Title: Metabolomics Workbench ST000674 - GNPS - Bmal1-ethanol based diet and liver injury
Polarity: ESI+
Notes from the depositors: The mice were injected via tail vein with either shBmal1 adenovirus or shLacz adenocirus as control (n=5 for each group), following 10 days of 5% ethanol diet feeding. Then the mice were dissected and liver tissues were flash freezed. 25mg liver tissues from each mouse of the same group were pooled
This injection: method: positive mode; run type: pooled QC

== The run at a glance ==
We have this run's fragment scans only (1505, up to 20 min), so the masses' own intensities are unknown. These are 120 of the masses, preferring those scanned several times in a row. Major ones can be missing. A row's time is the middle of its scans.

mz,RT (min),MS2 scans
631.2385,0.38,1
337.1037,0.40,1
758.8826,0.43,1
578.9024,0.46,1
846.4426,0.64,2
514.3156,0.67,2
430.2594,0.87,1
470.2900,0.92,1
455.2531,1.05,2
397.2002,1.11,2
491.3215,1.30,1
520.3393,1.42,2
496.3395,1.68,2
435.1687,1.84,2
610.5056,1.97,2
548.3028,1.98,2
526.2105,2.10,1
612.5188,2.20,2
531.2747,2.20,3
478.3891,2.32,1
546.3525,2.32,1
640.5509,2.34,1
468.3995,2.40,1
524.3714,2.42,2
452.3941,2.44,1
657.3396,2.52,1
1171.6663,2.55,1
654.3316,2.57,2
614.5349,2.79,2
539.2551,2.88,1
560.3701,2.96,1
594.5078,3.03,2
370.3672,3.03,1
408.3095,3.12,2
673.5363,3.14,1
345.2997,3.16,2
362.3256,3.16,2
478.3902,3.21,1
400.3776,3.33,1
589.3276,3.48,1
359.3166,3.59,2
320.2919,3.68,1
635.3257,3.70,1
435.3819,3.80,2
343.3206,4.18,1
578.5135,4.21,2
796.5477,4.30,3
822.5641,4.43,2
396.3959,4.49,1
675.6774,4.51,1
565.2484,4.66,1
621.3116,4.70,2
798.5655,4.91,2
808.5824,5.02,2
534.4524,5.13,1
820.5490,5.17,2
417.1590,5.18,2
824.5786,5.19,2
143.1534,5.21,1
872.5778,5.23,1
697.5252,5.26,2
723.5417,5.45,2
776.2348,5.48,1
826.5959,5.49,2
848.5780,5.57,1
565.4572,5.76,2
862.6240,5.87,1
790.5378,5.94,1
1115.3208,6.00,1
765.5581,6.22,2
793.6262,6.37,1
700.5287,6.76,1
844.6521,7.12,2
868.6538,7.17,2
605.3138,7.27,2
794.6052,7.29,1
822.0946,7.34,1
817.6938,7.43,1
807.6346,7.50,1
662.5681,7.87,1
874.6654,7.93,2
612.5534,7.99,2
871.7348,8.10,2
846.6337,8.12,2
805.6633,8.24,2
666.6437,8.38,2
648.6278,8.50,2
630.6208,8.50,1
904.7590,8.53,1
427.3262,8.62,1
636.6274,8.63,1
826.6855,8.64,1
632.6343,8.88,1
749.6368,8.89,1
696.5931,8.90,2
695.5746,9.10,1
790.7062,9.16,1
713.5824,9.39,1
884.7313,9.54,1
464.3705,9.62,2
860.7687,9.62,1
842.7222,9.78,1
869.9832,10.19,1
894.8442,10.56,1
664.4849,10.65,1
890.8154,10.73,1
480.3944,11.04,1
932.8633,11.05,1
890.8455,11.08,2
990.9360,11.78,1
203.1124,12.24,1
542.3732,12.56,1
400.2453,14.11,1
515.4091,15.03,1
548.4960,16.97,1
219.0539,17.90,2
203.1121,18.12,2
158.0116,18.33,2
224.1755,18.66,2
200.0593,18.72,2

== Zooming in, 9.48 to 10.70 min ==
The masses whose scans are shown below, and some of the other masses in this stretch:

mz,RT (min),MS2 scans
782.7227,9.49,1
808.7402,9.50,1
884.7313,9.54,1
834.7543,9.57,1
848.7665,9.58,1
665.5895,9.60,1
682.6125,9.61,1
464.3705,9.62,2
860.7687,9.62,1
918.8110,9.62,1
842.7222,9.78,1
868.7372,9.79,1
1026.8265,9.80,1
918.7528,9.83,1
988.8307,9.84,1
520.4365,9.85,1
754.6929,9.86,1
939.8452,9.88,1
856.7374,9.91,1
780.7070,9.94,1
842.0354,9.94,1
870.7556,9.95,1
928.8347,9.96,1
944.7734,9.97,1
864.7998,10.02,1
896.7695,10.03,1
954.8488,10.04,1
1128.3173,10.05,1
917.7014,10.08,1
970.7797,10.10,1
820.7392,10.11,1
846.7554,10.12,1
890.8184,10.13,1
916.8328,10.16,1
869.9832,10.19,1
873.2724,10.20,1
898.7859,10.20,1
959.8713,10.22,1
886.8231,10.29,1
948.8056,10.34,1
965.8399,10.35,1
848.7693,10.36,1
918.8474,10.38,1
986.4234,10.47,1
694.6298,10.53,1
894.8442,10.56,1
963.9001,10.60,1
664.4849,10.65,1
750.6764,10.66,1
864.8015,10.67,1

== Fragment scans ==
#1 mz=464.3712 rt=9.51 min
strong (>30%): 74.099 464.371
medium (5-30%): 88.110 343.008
Best ion formula, uncertain: C28H50NO4+. A better scan would help confirm this.

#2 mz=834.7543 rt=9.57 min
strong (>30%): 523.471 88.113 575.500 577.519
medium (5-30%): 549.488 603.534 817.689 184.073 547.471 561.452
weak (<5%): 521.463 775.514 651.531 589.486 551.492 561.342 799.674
Best ion formula, uncertain: C52H100NO6+. (p = 0.89). Class: Glycerolipids. A better scan would help confirm this.
Peaks:
603.534: C39H71O4+
577.519: C37H69O4+
549.488: C35H65O4+
547.471: C35H63O4+
523.471: C33H63O4+

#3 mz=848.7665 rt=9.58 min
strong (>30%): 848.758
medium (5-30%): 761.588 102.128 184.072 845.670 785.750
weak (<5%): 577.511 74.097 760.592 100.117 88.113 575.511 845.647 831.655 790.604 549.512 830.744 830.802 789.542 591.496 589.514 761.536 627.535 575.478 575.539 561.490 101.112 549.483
Fragments with one fitting formula: 102.128 C6H16N+, 74.097 C4H12N+. Formula: undetermined. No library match.

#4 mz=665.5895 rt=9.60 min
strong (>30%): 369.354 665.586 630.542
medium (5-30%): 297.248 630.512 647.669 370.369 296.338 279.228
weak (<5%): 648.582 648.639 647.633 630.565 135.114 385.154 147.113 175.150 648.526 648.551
Best ion formula, uncertain: C45H77O3+. This ion alone may not settle the call. (p = 0.67).
Peaks:
665.586: C45H77O3+ (precursor)
369.354: C27H45+

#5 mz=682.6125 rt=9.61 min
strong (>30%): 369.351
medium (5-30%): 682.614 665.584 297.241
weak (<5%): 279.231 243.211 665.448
[M+NH4]+ of CE 18:2;O, C45H76O3. (p = 0.99).
Peaks:
682.614: C45H80NO3+ (precursor)
665.584: C45H77O3+ loss of NH3
369.351: C27H45+

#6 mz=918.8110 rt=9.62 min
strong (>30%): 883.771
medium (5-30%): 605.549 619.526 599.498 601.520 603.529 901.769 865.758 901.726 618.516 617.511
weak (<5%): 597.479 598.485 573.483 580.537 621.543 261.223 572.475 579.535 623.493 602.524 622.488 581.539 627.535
Best ion formula, uncertain: C57H108NO7+.
Peaks:
883.771: C57H103O6+ loss of H2O + NH3
619.526: C39H71O5+
617.511: C39H69O5+
605.549: C39H73O4+
601.520: C39H69O4+

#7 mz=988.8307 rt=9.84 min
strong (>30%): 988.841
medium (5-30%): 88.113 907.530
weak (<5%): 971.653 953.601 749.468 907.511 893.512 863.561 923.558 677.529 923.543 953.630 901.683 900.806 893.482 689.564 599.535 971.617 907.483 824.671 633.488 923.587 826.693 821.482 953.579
Best ion formula, uncertain: C64H110NO6+.

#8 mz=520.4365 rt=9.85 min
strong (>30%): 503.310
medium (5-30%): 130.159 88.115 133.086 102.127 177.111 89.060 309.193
Fragments with one fitting formula: 130.159 C8H20N+, 102.127 C6H16N+, 89.060 C4H9O2+. Formula: undetermined. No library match.

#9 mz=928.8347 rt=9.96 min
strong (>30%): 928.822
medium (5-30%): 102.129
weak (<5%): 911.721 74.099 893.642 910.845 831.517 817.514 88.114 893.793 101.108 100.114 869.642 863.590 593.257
Composition C59H110NO6+; not identified further. (p = 0.92) Class: Glycerolipids. A better scan would help confirm this.

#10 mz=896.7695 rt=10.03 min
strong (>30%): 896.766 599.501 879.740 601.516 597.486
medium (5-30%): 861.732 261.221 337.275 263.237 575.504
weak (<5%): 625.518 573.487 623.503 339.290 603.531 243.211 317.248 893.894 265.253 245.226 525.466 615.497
triacylglycerol; TG 54:6; C57H98O6; [M+NH4]+.
Peaks:
896.766: C57H102NO6+ (precursor)
879.740: C57H99O6+ loss of NH3
861.732: C57H97O5+ loss of H2O + NH3
625.518: C41H69O4+
623.503: C41H67O4+
601.516: C39H69O4+
599.501: C39H67O4+
597.486: C39H65O4+
575.504: C37H67O4+
573.487: C37H65O4+
339.290: C21H39O3+
337.275: C21H37O3+
263.237: C18H31O+
261.221: C18H29O+

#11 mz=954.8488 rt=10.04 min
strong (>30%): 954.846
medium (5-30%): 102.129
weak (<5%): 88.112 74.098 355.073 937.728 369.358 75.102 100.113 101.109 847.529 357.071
Best ion formula, uncertain: C61H112NO6+. (p = 0.55)

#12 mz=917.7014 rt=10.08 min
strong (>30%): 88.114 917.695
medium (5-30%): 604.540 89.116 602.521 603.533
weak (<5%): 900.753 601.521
Appears at about the same time as scan 10, and together they fit one molecule, C57H98O6, as [M+NH4]+ there and [M+K]+ here. So this ion is probably C57H98KO6+.

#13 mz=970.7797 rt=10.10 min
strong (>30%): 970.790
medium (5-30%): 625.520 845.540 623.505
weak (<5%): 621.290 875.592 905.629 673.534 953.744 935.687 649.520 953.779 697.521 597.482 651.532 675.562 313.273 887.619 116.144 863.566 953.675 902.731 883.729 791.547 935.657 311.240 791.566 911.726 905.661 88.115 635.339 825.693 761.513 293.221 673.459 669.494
Best ion formula, uncertain: C63H104NO6+. (p = 0.59).
Peaks:
970.790: C63H104NO6+ (precursor)
953.779: C63H103NO5+•
697.521: C47H69O4+
675.562: C45H73NO3+•
651.532: C43H71O4+
649.520: C43H69O4+
625.520: C41H69O4+
623.505: C41H67O4+
313.273: C19H37O3+

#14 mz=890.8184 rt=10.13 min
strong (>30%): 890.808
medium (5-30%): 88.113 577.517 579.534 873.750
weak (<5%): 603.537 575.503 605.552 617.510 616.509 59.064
Composition C56H108NO6+; not identified further. (p = 0.98). Class: Glycerolipids.
Peaks:
890.808: C56H108NO6+ (precursor)
605.552: C39H73O4+
603.537: C39H71O4+
579.534: C37H71O4+
577.517: C37H69O4+
575.503: C37H67O4+

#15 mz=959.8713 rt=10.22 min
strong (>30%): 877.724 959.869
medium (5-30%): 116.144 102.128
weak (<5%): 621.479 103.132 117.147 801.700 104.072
Fragments with one fitting formula: 116.144 C7H18N+, 102.128 C6H16N+. Formula: undetermined. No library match.

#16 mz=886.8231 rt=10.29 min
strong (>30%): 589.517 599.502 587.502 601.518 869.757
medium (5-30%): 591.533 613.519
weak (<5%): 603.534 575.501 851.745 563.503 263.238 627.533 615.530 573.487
Formula: undetermined. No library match. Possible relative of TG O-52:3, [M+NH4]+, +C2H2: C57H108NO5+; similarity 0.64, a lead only.

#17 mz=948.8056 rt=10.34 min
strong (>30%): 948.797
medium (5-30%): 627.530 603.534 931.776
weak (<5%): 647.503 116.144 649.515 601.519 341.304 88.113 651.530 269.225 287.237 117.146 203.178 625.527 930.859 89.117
Composition C61H106NO6+; not identified further. (p = 1.00). Class: Glycerolipids.
Peaks:
948.797: C61H106NO6+ (precursor)
931.776: C61H103O6+ loss of NH3
647.503: C43H67O4+
603.534: C39H71O4+
601.519: C39H69O4+
341.304: C21H41O3+
287.237: C20H31O+
269.225: C20H29+

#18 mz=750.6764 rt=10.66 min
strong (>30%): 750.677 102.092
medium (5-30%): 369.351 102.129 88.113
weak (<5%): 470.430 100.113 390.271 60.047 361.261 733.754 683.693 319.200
Fragments with one fitting formula: 102.129 C6H16N+, 102.092 C5H12NO+, 100.113 C6H14N+, 88.113 C5H14N+. Formula: undetermined. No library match.

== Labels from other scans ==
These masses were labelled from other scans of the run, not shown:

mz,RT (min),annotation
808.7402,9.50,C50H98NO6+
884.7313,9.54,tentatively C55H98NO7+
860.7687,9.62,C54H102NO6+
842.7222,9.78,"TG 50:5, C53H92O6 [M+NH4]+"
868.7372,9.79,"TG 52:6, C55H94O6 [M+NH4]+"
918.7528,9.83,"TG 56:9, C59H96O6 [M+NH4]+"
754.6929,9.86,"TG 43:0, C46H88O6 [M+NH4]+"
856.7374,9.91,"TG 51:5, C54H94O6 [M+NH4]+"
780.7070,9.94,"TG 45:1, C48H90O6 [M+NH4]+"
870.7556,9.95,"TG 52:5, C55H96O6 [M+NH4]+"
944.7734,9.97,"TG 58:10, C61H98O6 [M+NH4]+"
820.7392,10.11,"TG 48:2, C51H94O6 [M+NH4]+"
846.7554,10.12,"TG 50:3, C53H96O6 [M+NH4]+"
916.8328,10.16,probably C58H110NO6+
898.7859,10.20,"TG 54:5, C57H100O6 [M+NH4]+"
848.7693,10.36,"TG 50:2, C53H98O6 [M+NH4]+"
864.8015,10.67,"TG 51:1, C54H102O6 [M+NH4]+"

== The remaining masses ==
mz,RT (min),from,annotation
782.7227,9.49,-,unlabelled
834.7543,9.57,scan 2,tentatively C52H100NO6+
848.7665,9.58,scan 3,unlabelled
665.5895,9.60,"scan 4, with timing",probably [M+H]+ of the molecule that gives 682.6125 (CE 18:2;O)
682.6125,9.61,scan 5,"CE 18:2;O, C45H76O3 [M+NH4]+"
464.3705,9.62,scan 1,tentatively C28H50NO4+
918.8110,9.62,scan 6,tentatively C57H108NO7+
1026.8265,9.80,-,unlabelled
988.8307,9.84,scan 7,tentatively C64H110NO6+
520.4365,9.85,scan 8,unlabelled
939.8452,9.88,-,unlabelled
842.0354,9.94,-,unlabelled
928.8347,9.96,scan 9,probably C59H110NO6+
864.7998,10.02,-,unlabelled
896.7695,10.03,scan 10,"TG 54:6, C57H98O6 [M+NH4]+"
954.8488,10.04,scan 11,tentatively C61H112NO6+
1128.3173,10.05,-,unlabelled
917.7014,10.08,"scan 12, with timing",probably [M+K]+ of the molecule that gives 896.7695 (TG 54:6)
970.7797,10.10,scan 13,tentatively C63H104NO6+
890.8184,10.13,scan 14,C56H108NO6+
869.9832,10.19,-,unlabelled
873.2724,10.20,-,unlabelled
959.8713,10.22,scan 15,unlabelled
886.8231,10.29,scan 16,unlabelled
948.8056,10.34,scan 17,C61H106NO6+
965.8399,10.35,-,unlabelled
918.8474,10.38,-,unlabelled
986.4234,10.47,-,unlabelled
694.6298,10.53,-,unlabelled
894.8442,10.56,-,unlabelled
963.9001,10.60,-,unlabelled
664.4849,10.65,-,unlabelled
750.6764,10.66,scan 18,unlabelled

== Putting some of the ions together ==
- At 9.61 min, 2 masses probably come from one molecule, CE 18:2;O (C45H76O3): 682.6125 [M+NH4]+ and 665.5895 [M+H]+.
- At 10.03 min, 2 masses probably come from one molecule, TG 54:6 (C57H98O6): 896.7695 [M+NH4]+ and 917.7014 [M+K]+.